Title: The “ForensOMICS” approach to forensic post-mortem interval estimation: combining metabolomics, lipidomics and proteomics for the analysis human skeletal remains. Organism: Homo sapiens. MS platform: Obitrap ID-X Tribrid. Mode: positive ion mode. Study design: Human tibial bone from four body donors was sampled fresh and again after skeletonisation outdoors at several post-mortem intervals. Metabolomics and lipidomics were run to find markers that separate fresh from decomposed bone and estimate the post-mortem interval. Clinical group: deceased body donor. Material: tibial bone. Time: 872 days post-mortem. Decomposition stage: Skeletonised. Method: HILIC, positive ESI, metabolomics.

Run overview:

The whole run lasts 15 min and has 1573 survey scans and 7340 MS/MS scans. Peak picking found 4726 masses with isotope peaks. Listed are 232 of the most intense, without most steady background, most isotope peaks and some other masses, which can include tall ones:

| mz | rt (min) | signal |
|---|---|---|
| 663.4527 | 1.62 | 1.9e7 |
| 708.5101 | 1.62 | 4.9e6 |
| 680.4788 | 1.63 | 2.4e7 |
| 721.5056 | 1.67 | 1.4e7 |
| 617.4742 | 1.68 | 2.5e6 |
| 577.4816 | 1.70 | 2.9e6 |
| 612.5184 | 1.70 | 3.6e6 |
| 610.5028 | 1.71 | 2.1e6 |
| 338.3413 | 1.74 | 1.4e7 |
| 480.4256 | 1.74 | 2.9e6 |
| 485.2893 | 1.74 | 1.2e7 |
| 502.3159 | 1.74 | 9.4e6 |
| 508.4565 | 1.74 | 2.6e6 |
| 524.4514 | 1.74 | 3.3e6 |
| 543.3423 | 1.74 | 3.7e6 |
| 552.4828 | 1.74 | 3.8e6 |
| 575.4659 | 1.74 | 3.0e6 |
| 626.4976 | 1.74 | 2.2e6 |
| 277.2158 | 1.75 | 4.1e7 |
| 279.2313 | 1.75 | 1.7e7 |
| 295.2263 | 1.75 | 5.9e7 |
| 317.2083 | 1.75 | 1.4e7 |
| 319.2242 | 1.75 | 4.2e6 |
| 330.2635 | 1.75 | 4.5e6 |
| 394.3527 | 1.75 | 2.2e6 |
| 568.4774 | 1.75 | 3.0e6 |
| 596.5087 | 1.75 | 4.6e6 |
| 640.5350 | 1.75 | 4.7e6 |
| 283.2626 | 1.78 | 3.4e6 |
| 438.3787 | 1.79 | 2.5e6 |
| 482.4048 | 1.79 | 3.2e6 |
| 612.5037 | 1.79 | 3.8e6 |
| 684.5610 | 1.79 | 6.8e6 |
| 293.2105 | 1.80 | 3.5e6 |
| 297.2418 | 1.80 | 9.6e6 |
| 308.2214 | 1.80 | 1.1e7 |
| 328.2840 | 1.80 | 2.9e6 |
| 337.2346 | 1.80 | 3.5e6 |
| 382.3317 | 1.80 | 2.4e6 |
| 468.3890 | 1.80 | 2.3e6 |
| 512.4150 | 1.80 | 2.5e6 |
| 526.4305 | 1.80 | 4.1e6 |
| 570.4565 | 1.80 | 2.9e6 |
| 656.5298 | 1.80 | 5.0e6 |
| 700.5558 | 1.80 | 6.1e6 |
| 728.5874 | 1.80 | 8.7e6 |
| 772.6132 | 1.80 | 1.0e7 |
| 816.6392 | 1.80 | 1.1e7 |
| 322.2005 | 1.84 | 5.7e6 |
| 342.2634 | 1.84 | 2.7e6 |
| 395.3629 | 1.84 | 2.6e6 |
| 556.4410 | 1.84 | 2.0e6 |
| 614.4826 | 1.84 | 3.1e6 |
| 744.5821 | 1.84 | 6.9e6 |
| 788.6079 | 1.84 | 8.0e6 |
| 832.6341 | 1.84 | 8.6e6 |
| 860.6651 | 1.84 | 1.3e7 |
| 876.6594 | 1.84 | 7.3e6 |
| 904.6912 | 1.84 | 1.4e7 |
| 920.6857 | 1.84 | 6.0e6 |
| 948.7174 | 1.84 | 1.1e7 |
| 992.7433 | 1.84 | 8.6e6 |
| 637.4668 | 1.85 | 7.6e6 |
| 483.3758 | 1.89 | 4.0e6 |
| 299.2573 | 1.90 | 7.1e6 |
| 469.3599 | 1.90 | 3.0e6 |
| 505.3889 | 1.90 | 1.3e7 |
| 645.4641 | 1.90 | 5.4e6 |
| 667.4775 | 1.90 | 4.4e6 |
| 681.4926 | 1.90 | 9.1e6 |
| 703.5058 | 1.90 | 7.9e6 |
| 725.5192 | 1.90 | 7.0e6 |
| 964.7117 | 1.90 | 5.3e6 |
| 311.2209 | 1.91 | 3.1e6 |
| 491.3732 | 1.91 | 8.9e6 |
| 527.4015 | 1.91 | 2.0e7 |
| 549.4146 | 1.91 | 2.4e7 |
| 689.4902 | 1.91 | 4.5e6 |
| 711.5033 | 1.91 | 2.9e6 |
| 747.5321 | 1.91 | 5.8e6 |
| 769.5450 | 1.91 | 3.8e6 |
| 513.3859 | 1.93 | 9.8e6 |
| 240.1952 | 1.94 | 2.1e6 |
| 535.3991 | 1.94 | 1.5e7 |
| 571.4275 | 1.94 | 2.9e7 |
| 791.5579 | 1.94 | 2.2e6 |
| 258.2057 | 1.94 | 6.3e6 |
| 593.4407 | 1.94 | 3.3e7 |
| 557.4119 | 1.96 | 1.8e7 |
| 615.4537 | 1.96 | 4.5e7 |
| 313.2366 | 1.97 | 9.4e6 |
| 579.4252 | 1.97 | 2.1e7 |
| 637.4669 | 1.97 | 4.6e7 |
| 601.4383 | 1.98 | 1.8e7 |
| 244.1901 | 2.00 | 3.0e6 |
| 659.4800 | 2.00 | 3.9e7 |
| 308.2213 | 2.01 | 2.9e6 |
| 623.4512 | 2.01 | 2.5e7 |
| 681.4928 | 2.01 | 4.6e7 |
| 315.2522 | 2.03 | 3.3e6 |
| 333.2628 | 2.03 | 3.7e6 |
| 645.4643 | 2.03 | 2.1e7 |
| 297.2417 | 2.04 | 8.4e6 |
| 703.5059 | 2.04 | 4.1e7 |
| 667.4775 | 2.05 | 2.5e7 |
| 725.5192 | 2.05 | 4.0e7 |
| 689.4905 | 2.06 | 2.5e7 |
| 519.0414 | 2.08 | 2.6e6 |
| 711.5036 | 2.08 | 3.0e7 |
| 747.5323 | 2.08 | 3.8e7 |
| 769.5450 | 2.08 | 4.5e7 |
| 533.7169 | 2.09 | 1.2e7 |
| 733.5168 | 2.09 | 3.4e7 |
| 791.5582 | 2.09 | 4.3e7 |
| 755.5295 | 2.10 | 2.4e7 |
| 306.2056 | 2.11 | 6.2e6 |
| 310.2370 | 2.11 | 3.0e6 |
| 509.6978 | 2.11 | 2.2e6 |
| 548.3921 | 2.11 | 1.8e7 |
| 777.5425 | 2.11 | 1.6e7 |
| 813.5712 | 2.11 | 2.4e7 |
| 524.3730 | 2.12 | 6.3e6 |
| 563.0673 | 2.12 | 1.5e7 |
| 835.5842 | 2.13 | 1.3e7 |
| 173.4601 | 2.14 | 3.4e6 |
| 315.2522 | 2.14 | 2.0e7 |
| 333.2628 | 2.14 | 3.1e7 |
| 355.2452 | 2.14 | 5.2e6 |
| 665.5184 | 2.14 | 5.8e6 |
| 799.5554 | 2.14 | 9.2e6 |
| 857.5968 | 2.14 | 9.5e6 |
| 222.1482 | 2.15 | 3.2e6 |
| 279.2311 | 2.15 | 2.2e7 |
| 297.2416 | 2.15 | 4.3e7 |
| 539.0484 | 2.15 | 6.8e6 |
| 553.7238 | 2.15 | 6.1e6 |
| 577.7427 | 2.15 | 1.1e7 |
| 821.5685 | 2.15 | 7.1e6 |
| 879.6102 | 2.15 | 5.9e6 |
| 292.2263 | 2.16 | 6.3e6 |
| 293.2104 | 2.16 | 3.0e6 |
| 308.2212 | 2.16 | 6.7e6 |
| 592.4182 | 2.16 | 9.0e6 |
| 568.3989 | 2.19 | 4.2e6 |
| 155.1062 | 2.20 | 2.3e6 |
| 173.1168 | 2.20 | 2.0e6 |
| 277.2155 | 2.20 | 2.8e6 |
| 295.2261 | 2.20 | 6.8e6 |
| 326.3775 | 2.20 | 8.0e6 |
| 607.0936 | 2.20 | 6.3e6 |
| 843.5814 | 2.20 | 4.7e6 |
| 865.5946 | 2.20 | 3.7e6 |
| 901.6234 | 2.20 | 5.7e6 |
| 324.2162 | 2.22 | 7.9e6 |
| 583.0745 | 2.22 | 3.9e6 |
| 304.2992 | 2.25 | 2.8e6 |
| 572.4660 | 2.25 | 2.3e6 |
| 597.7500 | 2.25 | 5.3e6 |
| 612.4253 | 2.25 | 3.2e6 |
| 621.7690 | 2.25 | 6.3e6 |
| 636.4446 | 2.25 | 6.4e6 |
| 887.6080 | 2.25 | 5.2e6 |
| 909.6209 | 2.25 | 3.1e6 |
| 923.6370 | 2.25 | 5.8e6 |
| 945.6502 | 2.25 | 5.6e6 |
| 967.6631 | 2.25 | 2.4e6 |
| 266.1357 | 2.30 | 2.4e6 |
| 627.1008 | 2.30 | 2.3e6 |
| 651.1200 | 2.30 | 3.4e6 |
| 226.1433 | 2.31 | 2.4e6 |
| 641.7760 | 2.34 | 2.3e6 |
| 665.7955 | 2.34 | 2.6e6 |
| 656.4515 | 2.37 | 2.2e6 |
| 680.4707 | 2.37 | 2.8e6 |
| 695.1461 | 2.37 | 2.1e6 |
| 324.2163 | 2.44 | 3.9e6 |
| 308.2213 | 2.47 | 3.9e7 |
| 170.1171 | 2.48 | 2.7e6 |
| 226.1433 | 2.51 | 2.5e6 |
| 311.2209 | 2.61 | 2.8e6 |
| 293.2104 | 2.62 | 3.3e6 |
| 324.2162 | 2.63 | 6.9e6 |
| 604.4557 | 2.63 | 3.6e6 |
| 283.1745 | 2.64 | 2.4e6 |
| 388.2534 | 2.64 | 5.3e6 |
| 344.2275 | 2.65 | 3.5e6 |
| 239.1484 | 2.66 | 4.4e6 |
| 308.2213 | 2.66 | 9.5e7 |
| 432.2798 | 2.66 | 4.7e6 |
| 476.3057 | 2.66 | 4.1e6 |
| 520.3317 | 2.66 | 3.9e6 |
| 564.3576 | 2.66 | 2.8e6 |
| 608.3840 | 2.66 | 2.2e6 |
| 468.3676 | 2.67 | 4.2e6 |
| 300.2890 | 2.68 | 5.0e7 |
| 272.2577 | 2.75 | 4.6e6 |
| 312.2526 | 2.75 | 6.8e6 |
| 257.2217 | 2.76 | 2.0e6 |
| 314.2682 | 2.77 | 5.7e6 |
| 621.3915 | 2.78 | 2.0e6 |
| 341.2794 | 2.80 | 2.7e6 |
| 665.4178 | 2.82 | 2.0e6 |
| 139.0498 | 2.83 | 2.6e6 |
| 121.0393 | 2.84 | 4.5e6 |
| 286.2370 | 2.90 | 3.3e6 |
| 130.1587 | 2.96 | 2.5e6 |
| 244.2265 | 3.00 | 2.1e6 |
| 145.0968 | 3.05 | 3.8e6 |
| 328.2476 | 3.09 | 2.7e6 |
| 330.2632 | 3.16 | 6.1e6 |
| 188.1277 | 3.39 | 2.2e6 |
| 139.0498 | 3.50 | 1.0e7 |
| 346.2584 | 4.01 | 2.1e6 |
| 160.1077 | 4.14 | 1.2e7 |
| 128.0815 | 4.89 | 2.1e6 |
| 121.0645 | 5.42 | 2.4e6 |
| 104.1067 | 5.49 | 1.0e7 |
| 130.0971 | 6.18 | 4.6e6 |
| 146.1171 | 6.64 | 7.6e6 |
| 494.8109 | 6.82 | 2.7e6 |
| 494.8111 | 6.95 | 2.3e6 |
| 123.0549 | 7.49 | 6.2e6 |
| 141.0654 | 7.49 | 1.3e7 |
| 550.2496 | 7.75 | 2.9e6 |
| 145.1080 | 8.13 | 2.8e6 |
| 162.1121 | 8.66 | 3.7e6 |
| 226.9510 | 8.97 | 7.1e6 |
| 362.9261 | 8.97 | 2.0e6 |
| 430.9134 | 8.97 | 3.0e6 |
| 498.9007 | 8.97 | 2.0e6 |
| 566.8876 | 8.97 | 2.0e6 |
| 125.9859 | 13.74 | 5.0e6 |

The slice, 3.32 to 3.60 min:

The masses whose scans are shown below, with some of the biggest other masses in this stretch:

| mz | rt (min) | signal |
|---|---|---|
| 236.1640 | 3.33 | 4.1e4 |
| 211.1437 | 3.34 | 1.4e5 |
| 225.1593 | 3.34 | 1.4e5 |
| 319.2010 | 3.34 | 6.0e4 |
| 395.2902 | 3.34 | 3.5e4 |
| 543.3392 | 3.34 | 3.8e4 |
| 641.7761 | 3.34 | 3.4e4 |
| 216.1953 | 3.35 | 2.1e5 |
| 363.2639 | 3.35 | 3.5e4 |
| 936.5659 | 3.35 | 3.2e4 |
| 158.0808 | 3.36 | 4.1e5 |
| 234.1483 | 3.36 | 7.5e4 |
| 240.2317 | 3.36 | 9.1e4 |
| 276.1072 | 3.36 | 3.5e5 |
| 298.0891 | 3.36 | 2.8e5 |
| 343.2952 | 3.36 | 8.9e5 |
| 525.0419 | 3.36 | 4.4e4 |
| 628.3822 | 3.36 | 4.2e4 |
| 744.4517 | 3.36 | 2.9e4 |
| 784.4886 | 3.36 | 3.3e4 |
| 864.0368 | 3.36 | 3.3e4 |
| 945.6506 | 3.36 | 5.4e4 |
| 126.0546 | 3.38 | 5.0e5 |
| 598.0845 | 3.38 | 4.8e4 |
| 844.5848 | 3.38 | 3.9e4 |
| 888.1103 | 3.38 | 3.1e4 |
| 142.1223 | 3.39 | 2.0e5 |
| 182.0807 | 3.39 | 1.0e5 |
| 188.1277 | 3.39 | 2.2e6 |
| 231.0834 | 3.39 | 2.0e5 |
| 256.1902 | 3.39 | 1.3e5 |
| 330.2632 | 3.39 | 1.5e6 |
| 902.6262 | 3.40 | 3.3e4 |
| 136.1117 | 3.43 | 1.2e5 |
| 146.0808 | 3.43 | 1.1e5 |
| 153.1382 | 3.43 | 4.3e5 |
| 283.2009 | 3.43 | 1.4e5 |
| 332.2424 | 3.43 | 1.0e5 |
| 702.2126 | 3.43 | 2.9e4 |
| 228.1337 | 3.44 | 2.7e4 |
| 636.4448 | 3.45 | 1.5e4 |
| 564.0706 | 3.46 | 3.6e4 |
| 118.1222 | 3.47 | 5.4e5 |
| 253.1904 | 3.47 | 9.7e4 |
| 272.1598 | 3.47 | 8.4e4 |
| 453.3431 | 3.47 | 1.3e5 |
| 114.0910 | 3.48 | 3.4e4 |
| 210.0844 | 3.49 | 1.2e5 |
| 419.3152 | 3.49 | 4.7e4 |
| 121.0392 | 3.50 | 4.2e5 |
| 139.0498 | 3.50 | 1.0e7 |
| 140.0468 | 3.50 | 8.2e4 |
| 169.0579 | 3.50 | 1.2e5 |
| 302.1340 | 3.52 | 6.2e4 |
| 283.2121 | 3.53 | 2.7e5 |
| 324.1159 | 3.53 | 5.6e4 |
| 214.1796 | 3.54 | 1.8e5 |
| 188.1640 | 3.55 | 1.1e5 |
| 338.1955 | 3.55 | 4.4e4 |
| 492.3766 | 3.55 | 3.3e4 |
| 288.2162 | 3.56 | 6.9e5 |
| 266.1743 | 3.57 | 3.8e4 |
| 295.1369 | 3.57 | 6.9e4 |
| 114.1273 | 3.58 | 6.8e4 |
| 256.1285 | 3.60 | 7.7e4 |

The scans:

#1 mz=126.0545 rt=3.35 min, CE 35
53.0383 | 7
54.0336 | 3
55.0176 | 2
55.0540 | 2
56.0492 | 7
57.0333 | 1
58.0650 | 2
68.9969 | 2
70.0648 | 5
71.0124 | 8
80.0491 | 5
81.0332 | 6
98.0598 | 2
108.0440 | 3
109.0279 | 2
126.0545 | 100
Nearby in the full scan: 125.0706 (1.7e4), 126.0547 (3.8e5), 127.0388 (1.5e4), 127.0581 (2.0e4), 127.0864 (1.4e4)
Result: The ion is C6H8NO2+. (p = 1.00).
Fragment ions: m/z 126.0545 C6H8NO2+ (precursor); m/z 109.0279 C6H5O2+ (loss of NH3); m/z 108.0440 C6H6NO+ (loss of H2O); m/z 98.0598 C5H8NO+ (loss of CO); m/z 81.0332 C5H5O+ (loss of CH3NO); m/z 80.0491 C5H6N+ (loss of CH2O2); m/z 71.0124 C3H3O2+ (loss of C3H5N); m/z 70.0648 C4H8N+ (loss of C2O2); m/z 68.9969 C3HO2+ (loss of C3H7N); m/z 57.0333 C3H5O+ (loss of C3H3NO); m/z 56.0492 C3H6N+ (loss of C3H2O2); m/z 55.0540 C4H7+ (loss of C2HNO2); m/z 55.0176 C3H3O+ (loss of C3H5NO); m/z 54.0336 C3H4N+ (loss of C3H4O2); m/z 53.0383 C4H5+ (loss of C2H3NO2)

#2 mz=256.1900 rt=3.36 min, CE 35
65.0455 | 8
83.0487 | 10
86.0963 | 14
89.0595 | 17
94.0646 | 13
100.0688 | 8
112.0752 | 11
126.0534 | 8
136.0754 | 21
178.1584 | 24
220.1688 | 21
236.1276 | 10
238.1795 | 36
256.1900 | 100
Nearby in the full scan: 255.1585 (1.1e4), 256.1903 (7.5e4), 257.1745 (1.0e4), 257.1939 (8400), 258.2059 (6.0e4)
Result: The ion is C14H26NO3+. (p = 1.00).
Fragment ions: m/z 256.1900 C14H26NO3+ (precursor); m/z 238.1795 C14H24NO2+ (loss of H2O); m/z 220.1688 C14H22NO+ (loss of 2 H2O); m/z 178.1584 C12H20N+ (loss of C2H6O3); m/z 136.0754 C8H10NO+; m/z 112.0752 C6H10NO+ (loss of C8H16O2); m/z 94.0646 C6H8N+ (loss of C8H18O3); m/z 86.0963 C5H12N+ (loss of C9H14O3); m/z 83.0487 C5H7O+ (loss of C9H19NO2)

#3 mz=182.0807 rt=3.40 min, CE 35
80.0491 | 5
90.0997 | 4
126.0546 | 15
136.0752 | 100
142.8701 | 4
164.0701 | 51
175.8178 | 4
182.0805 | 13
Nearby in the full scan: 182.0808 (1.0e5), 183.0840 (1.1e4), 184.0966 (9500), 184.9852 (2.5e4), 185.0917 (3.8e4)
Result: Likely formula C9H11NO3 ([M+H]+, ion C9H12NO3+). (p = 0.96).
Fragment ions: m/z 182.0805 C9H12NO3+ (precursor); m/z 164.0701 C9H10NO2+ (loss of H2O); m/z 136.0752 C8H10NO+ (loss of CH2O2); m/z 126.0546 C6H8NO2+ (loss of C3H4O); m/z 80.0491 C5H6N+ (loss of C4H6O3)

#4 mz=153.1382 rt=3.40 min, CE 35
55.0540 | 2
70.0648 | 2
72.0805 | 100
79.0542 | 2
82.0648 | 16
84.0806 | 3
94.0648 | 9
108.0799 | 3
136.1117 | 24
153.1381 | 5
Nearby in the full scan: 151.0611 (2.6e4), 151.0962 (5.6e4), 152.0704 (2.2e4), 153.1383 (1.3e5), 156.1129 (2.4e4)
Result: The ion is C9H17N2+. (p = 1.00).
Fragment ions: m/z 153.1381 C9H17N2+ (precursor); m/z 136.1117 C9H14N+ (loss of NH3); m/z 94.0648 C6H8N+ (loss of C3H9N); m/z 82.0648 C5H8N+ (loss of C4H9N); m/z 72.0805 C4H10N+ (loss of C5H7N)

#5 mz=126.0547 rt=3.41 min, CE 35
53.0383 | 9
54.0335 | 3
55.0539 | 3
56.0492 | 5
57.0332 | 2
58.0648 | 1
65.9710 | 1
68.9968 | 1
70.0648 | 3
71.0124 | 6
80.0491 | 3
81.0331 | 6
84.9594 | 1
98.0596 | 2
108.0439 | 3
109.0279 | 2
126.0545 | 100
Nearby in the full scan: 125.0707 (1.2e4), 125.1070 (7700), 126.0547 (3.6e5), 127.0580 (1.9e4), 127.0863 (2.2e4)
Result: The ion is C6H8NO2+. (p = 1.00).
Fragment ions: m/z 126.0545 C6H8NO2+ (precursor); m/z 109.0279 C6H5O2+ (loss of NH3); m/z 108.0439 C6H6NO+ (loss of H2O); m/z 98.0596 C5H8NO+ (loss of CO); m/z 81.0331 C5H5O+ (loss of CH3NO); m/z 80.0491 C5H6N+ (loss of CH2O2); m/z 71.0124 C3H3O2+ (loss of C3H5N); m/z 70.0648 C4H8N+ (loss of C2O2); m/z 68.9968 C3HO2+ (loss of C3H7N); m/z 57.0332 C3H5O+ (loss of C3H3NO); m/z 56.0492 C3H6N+ (loss of C3H2O2); m/z 55.0539 C4H7+ (loss of C2HNO2); m/z 54.0335 C3H4N+ (loss of C3H4O2); m/z 53.0383 C4H5+ (loss of C2H3NO2)

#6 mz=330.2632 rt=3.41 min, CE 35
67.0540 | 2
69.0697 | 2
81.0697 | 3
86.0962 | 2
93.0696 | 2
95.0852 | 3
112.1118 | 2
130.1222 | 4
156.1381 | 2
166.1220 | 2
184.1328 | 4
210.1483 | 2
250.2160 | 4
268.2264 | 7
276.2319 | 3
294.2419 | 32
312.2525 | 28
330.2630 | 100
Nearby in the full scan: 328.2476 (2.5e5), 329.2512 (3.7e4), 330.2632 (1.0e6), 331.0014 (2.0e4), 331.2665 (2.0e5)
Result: Likely formula C18H35NO4 ([M+H]+, ion C18H36NO4+). (p = 0.82).
Fragment ions: m/z 330.2630 C18H36NO4+ (precursor); m/z 312.2525 C18H34NO3+ (loss of H2O); m/z 294.2419 C18H32NO2+ (loss of 2 H2O); m/z 276.2319 C18H30NO+ (loss of 3 H2O); m/z 268.2264 C16H30NO2+ (loss of C2H6O2); m/z 250.2160 C16H28NO+; m/z 184.1328 C10H18NO2+ (loss of C8H18O2); m/z 166.1220 C10H16NO+; m/z 156.1381 C9H18NO+ (loss of C9H18O3); m/z 130.1222 C7H16NO+; m/z 112.1118 C7H14N+; m/z 95.0852 C7H11+; m/z 93.0696 C7H9+; m/z 86.0962 C5H12N+; m/z 81.0697 C6H9+; m/z 69.0697 C5H9+; m/z 67.0540 C5H7+

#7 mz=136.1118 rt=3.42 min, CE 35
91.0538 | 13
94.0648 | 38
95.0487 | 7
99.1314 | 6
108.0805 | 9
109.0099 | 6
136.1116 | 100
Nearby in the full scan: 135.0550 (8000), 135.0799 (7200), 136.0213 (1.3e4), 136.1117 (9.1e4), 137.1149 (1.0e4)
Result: Appears at about the same time as scan 4, which has this ion among its fragments, so it may be a piece broken off in the ion source. Without that clue: The ion is C9H14N+. (p = 1.00).
Fragment ions: m/z 136.1116 C9H14N+ (precursor); m/z 108.0805 C7H10N+ (loss of C2H4); m/z 94.0648 C6H8N+ (loss of C3H6); m/z 91.0538 C7H7+ (loss of C2H7N)

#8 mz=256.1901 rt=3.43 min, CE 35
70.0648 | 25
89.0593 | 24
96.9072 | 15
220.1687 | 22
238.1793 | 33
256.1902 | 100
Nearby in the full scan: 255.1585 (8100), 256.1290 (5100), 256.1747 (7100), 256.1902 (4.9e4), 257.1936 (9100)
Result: The ion is C14H26NO3+. (p = 1.00).
Fragment ions: m/z 256.1902 C14H26NO3+ (precursor); m/z 238.1793 C14H24NO2+ (loss of H2O); m/z 220.1687 C14H22NO+ (loss of 2 H2O); m/z 70.0648 C4H8N+ (loss of C10H18O3)

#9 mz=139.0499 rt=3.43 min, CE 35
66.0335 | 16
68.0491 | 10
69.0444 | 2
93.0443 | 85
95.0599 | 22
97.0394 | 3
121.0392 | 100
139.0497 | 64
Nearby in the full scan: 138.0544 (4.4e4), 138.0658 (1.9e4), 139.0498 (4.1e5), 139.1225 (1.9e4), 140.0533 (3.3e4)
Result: Level 2: Urocanic acid | C6H6N2O2 | [M+H]+ | O=C(O)C=Cc1cnc[nH]1. Class: Organoheterocyclic compounds / Azoles.
Fragment ions: m/z 139.0497 C6H7N2O2+ (precursor); m/z 121.0392 C6H5N2O+ (loss of H2O); m/z 97.0394 C4H5N2O+ (loss of C2H2O); m/z 95.0599 C5H7N2+ (loss of CO2); m/z 93.0443 C5H5N2+ (loss of CH2O2); m/z 69.0444 C3H5N2+ (loss of C3H2O2); m/z 68.0491 C4H6N+ (loss of C2HNO2); m/z 66.0335 C4H4N+ (loss of C2H3NO2)

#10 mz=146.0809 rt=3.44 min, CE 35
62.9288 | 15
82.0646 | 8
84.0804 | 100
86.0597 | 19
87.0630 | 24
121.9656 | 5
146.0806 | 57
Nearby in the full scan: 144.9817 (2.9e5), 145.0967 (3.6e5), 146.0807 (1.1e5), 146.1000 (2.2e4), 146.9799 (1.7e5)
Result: Likely formula C6H11NO3 ([M+H]+, ion C6H12NO3+). (p = 0.94).
Candidates for C6H11NO3 [M+H]+, with the chance of each: 4-acetamidobutanoate, CC(=O)NCCCC(=O)O, p=36%; other, p=64%
Fragment ions: m/z 146.0806 C6H12NO3+ (precursor); m/z 86.0597 C4H8NO+ (loss of C2H4O2); m/z 84.0804 C5H10N+ (loss of CH2O3); m/z 82.0646 C5H8N+ (loss of CH2O2 + H2O)

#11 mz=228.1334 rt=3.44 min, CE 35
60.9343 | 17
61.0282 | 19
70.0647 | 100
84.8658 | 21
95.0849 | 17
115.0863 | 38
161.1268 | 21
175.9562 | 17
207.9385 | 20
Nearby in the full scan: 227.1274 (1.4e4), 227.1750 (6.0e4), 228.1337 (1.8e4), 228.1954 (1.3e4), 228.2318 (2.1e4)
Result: Likely formula C10H17N3O3 ([M+H]+, ion C10H18N3O3+). (p = 0.92) Class: Carboxylic acids and derivatives. This scan alone may not settle the call. The spectrum may be mixed.
Candidates for C10H17N3O3 [M+H]+, with the chance of each: 1-[2-(propanoylamino)acetyl]pyrrolidine-2-carboxamide, CCC(=O)NCC(=O)N1CCCC1C(N)=O, p=46%; other, p=54%
Fragment ions: m/z 115.0863 C5H11N2O+ (loss of C5H7NO2); m/z 95.0849 C7H11+ (loss of C3H7N3O3); m/z 70.0647 C4H8N+ (loss of C6H10N2O3); m/z 61.0282 C2H5O2+ (loss of C8H13N3O)

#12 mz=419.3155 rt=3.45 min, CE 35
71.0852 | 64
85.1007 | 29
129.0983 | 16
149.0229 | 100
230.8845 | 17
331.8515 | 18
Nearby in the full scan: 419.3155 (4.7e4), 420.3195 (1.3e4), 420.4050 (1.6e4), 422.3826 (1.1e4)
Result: Likely formula C26H42O4 ([M+H]+, ion C26H43O4+). (p = 0.95). Class: Benzene and substituted derivatives.
Fragment ions: m/z 149.0229 C8H5O3+; m/z 85.1007 C6H13+; m/z 71.0852 C5H11+

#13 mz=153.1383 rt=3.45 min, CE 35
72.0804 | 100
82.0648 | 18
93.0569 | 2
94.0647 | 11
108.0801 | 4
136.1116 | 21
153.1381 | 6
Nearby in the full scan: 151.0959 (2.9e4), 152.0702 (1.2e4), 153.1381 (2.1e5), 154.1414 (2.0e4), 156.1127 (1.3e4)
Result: The ion is C9H17N2+. (p = 1.00).
Fragment ions: m/z 153.1381 C9H17N2+ (precursor); m/z 136.1116 C9H14N+ (loss of NH3); m/z 94.0647 C6H8N+ (loss of C3H9N); m/z 82.0648 C5H8N+ (loss of C4H9N); m/z 72.0804 C4H10N+ (loss of C5H7N)

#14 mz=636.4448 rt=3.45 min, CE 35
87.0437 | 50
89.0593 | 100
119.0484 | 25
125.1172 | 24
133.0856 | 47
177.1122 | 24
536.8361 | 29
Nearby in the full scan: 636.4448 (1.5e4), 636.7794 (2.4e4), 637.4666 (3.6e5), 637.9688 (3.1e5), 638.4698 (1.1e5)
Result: Unknown. The spectrum may be mixed.

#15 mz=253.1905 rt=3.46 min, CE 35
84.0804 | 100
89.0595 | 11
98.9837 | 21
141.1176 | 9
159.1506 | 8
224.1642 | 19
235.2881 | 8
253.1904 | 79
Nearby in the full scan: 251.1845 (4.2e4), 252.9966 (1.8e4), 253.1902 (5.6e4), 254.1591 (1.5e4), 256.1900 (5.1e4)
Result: Best ion formula, uncertain: C14H25N2O2+. (p = 0.73).
Fragment ions: m/z 253.1904 C14H25N2O2+ (precursor); m/z 224.1642 C13H22NO2+ (loss of CH3N); m/z 84.0804 C5H10N+ (loss of C9H15NO2)

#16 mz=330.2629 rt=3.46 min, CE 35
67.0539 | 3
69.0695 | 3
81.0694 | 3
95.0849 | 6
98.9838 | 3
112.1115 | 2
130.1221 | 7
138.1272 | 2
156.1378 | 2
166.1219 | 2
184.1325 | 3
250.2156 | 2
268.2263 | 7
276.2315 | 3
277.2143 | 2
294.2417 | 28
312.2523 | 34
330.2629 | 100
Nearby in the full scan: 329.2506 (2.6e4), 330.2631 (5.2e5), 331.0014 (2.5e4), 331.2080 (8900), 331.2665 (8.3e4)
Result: Likely formula C18H35NO4 ([M+H]+, ion C18H36NO4+). (p = 0.74).
Fragment ions: m/z 330.2629 C18H36NO4+ (precursor); m/z 312.2523 C18H34NO3+ (loss of H2O); m/z 294.2417 C18H32NO2+ (loss of 2 H2O); m/z 277.2143 C18H29O2+ (loss of 2 H2O + NH3); m/z 276.2315 C18H30NO+ (loss of 3 H2O); m/z 268.2263 C16H30NO2+ (loss of C2H6O2); m/z 250.2156 C16H28NO+; m/z 184.1325 C10H18NO2+ (loss of C8H18O2); m/z 166.1219 C10H16NO+; m/z 156.1378 C9H18NO+ (loss of C9H18O3); m/z 138.1272 C9H16N+ (loss of C9H20O4); m/z 130.1221 C7H16NO+; m/z 112.1115 C7H14N+; m/z 95.0849 C7H11+; m/z 81.0694 C6H9+; m/z 69.0695 C5H9+; m/z 67.0539 C5H7+

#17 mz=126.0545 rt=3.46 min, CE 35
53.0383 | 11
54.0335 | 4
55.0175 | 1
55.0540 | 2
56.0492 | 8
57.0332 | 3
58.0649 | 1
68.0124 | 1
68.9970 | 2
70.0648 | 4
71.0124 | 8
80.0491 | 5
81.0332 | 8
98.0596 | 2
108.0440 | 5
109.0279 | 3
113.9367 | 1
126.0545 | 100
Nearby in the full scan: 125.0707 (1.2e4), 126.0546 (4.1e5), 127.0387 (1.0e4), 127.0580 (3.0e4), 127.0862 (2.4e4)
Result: The ion is C6H8NO2+. (p = 1.00).
Fragment ions: m/z 126.0545 C6H8NO2+ (precursor); m/z 109.0279 C6H5O2+ (loss of NH3); m/z 108.0440 C6H6NO+ (loss of H2O); m/z 98.0596 C5H8NO+ (loss of CO); m/z 81.0332 C5H5O+ (loss of CH3NO); m/z 80.0491 C5H6N+ (loss of CH2O2); m/z 71.0124 C3H3O2+ (loss of C3H5N); m/z 70.0648 C4H8N+ (loss of C2O2); m/z 68.9970 C3HO2+ (loss of C3H7N); m/z 68.0124 C3H2NO+ (loss of C3H6O); m/z 57.0332 C3H5O+ (loss of C3H3NO); m/z 56.0492 C3H6N+ (loss of C3H2O2); m/z 55.0540 C4H7+ (loss of C2HNO2); m/z 55.0175 C3H3O+ (loss of C3H5NO); m/z 54.0335 C3H4N+ (loss of C3H4O2); m/z 53.0383 C4H5+ (loss of C2H3NO2)

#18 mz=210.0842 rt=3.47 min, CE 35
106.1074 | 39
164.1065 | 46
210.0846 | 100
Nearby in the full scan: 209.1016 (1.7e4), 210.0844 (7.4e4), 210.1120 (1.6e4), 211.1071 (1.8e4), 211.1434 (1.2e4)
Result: Best ion formula, uncertain: C7H13N3NaO3+. This ion alone may not settle the call.

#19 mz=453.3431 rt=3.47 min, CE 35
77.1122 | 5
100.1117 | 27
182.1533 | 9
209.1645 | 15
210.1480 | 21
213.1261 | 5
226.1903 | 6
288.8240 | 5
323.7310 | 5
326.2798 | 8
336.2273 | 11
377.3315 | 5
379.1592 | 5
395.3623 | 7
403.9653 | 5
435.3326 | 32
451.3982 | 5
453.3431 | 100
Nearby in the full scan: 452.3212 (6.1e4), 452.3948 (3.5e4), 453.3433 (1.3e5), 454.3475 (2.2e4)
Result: The ion is C24H45N4O4+. (p = 1.00). Class: Lactams.
Fragment ions: m/z 453.3431 C24H45N4O4+ (precursor); m/z 435.3326 C24H43N4O3+ (loss of H2O); m/z 336.2273 C18H30N3O3+ (loss of C6H15NO); m/z 326.2798 C18H36N3O2+ (loss of C6H9NO2); m/z 226.1903 C12H24N3O+; m/z 213.1261 C15H17O+; m/z 210.1480 C12H20NO2+; m/z 209.1645 C12H21N2O+; m/z 182.1533 C11H20NO+; m/z 100.1117 C6H14N+

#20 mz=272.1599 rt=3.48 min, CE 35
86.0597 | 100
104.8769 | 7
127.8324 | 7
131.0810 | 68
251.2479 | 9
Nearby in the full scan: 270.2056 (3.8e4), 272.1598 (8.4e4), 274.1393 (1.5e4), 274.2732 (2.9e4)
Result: Best ion formula, uncertain: C12H22N3O4+. (p = 0.89).
Fragment ions: m/z 131.0810 C5H11N2O2+ (loss of C7H11NO2); m/z 86.0597 C4H8NO+ (loss of C8H14N2O3)

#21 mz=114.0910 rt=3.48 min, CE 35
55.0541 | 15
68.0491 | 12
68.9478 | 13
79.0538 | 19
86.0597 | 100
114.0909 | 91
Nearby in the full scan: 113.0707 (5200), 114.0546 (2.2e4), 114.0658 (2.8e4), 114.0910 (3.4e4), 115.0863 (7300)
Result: [M+H]+ of C6H11NO; best candidate, uncertain: 1-Ethyl-2-pyrrolidinone, CCN1CCCC1=O. (p = 0.60) The spectrum may be mixed.
Candidates for C6H11NO [M+H]+, with the chance of each: 1-Ethyl-2-pyrrolidinone, CCN1CCCC1=O, p=60%; other, p=40%
Fragment ions: m/z 114.0909 C6H12NO+ (precursor); m/z 86.0597 C4H8NO+ (loss of C2H4); m/z 79.0538 C6H7+ (loss of H2O + NH3); m/z 68.0491 C4H6N+ (loss of C2H6O); m/z 55.0541 C4H7+ (loss of C2H5NO)

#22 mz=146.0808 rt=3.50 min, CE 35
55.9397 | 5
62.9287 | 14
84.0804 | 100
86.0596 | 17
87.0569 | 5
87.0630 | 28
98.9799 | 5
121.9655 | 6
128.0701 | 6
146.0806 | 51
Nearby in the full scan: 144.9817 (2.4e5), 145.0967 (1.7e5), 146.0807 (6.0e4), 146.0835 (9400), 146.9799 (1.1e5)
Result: Likely formula C6H11NO3 ([M+H]+, ion C6H12NO3+). This scan alone may not settle the call. (p = 0.80) The spectrum may be mixed.
Fragment ions: m/z 146.0806 C6H12NO3+ (precursor); m/z 128.0701 C6H10NO2+ (loss of H2O); m/z 86.0596 C4H8NO+ (loss of C2H4O2); m/z 84.0804 C5H10N+ (loss of CH2O3)

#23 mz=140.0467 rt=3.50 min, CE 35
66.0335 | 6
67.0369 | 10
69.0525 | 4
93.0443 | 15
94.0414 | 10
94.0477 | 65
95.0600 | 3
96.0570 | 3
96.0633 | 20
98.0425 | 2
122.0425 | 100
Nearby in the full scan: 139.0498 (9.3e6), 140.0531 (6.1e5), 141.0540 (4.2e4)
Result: Unknown. The spectrum may be mixed.

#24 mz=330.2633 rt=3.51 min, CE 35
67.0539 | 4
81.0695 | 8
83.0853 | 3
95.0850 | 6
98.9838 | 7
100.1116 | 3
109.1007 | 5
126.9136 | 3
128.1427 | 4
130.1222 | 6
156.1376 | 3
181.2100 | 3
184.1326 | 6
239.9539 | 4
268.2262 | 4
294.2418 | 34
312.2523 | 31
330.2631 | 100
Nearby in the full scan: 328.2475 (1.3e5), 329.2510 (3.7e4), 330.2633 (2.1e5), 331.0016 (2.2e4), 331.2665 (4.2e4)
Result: Likely formula C18H35NO4 ([M+H]+, ion C18H36NO4+). (p = 0.73).
Fragment ions: m/z 330.2631 C18H36NO4+ (precursor); m/z 312.2523 C18H34NO3+ (loss of H2O); m/z 294.2418 C18H32NO2+ (loss of 2 H2O); m/z 268.2262 C16H30NO2+ (loss of C2H6O2); m/z 184.1326 C10H18NO2+ (loss of C8H18O2); m/z 156.1376 C9H18NO+ (loss of C9H18O3); m/z 130.1222 C7H16NO+; m/z 128.1427 C8H18N+; m/z 109.1007 C8H13+; m/z 100.1116 C6H14N+; m/z 95.0850 C7H11+; m/z 83.0853 C6H11+; m/z 81.0695 C6H9+; m/z 67.0539 C5H7+

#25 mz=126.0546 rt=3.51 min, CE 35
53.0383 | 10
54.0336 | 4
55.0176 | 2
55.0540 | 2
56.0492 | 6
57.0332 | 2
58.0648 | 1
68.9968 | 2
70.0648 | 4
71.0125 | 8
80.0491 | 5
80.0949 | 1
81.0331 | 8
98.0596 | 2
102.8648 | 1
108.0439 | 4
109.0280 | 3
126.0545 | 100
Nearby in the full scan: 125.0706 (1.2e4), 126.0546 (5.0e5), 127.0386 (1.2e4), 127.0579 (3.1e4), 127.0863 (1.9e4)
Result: The ion is C6H8NO2+. (p = 1.00).
Fragment ions: m/z 126.0545 C6H8NO2+ (precursor); m/z 109.0280 C6H5O2+ (loss of NH3); m/z 108.0439 C6H6NO+ (loss of H2O); m/z 98.0596 C5H8NO+ (loss of CO); m/z 81.0331 C5H5O+ (loss of CH3NO); m/z 80.0491 C5H6N+ (loss of CH2O2); m/z 71.0125 C3H3O2+ (loss of C3H5N); m/z 70.0648 C4H8N+ (loss of C2O2); m/z 68.9968 C3HO2+ (loss of C3H7N); m/z 57.0332 C3H5O+ (loss of C3H3NO); m/z 56.0492 C3H6N+ (loss of C3H2O2); m/z 55.0540 C4H7+ (loss of C2HNO2); m/z 55.0176 C3H3O+ (loss of C3H5NO); m/z 54.0336 C3H4N+ (loss of C3H4O2); m/z 53.0383 C4H5+ (loss of C2H3NO2)

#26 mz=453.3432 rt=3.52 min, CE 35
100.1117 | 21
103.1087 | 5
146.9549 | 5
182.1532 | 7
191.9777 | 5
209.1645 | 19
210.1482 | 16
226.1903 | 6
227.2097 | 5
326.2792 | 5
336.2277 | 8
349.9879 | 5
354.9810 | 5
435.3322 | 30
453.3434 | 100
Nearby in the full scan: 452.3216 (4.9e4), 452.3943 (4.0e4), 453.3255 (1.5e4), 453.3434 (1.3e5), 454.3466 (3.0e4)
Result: The ion is C24H45N4O4+. (p = 1.00). Class: Lactams.
Fragment ions: m/z 453.3434 C24H45N4O4+ (precursor); m/z 435.3322 C24H43N4O3+ (loss of H2O); m/z 336.2277 C18H30N3O3+ (loss of C6H15NO); m/z 326.2792 C18H36N3O2+ (loss of C6H9NO2); m/z 226.1903 C12H24N3O+; m/z 210.1482 C12H20NO2+; m/z 209.1645 C12H21N2O+; m/z 182.1532 C11H20NO+; m/z 100.1117 C6H14N+

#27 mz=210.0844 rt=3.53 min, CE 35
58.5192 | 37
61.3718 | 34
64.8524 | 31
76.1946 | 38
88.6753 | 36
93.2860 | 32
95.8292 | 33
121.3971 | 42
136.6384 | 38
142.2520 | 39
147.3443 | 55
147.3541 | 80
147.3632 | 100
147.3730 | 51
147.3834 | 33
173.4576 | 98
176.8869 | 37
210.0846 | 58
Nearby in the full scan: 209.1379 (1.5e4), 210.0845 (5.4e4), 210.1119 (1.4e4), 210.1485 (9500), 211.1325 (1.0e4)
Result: Best ion formula, uncertain: C7H13N3NaO3+. This ion alone may not settle the call. Some main peaks are unassigned, so the spectrum may be mixed.

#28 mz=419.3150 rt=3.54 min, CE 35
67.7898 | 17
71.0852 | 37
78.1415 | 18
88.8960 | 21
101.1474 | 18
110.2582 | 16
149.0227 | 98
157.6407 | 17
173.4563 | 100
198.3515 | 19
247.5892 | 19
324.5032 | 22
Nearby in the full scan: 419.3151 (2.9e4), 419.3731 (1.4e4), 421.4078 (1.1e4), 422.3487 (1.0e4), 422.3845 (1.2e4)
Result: The ion is C26H43O4+. Some main peaks are unassigned, so the spectrum may be mixed.

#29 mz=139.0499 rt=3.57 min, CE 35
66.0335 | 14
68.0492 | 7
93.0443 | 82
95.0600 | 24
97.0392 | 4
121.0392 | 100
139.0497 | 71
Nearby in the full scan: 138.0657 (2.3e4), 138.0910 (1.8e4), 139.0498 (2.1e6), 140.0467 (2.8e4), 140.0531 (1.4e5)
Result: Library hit: Urocanic acid; C6H6N2O2; [M+H]+; O=C(O)C=Cc1cnc[nH]1.
Fragment ions: m/z 139.0497 C6H7N2O2+ (precursor); m/z 121.0392 C6H5N2O+ (loss of H2O); m/z 97.0392 C4H5N2O+ (loss of C2H2O); m/z 95.0600 C5H7N2+ (loss of CO2); m/z 93.0443 C5H5N2+ (loss of CH2O2); m/z 68.0492 C4H6N+ (loss of C2HNO2); m/z 66.0335 C4H4N+ (loss of C2H3NO2)

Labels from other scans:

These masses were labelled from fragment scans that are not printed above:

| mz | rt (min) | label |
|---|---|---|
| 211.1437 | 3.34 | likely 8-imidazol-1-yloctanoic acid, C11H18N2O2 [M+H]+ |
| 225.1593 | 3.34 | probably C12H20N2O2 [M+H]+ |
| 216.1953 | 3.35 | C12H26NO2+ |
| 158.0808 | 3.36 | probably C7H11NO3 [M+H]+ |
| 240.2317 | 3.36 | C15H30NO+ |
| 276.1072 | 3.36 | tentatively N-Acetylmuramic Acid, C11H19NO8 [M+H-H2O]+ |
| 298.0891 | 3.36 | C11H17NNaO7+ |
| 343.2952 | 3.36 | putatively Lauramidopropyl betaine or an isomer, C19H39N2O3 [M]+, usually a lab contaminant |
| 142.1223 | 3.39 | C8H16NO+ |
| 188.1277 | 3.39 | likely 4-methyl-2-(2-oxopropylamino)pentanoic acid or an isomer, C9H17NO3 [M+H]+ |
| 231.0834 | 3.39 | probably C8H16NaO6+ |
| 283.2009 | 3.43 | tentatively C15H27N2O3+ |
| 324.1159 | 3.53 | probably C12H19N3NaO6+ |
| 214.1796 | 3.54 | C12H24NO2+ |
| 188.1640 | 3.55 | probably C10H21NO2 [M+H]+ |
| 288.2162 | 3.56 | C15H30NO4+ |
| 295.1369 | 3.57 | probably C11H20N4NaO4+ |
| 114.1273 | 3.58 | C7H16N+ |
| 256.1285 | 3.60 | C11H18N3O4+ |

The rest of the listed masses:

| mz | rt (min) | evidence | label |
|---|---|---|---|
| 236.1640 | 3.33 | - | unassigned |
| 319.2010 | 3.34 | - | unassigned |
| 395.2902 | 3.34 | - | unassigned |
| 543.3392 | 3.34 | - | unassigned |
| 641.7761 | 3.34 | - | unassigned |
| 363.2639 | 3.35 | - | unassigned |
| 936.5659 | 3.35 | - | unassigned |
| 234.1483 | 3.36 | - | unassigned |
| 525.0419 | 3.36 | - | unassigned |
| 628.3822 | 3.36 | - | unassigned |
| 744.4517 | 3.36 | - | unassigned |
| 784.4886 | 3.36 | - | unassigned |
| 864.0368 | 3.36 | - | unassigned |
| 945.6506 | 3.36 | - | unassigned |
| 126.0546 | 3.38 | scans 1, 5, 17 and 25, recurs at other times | C6H8NO2+ (perhaps background, or a peak's tail) |
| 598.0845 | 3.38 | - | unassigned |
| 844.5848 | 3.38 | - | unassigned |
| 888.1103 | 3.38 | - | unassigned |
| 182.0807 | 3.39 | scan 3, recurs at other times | probably C9H11NO3 [M+H]+ (perhaps background, or a peak's tail) |
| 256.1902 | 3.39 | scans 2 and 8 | C14H26NO3+ |
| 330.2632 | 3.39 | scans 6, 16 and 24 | probably C18H35NO4 [M+H]+ |
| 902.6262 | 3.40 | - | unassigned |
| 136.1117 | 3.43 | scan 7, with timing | C9H14N+, probably an in-source fragment of the molecule that gives 153.1382 (C9H17N2+) |
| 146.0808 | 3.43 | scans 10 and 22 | probably C6H11NO3 [M+H]+ |
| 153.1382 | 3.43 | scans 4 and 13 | C9H17N2+ |
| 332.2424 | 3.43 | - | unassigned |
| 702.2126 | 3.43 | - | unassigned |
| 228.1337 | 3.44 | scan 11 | probably C10H17N3O3 [M+H]+ (the spectrum may be mixed) |
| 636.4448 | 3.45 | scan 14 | unassigned |
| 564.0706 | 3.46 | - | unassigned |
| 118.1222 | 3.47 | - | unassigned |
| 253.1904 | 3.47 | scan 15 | tentatively C14H25N2O2+ |
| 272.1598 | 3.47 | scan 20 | tentatively C12H22N3O4+ |
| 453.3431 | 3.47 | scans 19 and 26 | C24H45N4O4+ |
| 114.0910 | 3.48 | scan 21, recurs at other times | tentatively 1-Ethyl-2-pyrrolidinone, C6H11NO [M+H]+ (the spectrum may be mixed), usually a lab contaminant (perhaps background, or a peak's tail) |
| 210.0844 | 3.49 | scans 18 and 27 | tentatively C7H13N3NaO3+ |
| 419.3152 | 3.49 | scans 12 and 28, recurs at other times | probably C26H42O4 [M+H]+ (perhaps background, or a peak's tail) |
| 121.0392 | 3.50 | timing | probably [M+H-H2O]+ of the molecule that gives 139.0498 (putatively Urocanic acid) |
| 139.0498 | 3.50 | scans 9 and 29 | putatively Urocanic acid, C6H6N2O2 [M+H]+ |
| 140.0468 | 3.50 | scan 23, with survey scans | probably an isotope peak of 139.0498 |
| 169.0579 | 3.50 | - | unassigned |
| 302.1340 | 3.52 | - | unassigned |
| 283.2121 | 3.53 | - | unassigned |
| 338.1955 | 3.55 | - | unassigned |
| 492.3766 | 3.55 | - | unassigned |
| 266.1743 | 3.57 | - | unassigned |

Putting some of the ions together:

- At 3.50 min, 2 masses probably come from one molecule, putatively Urocanic acid (C6H6N2O2): 139.0498 [M+H]+ and 121.0392 [M+H-H2O]+.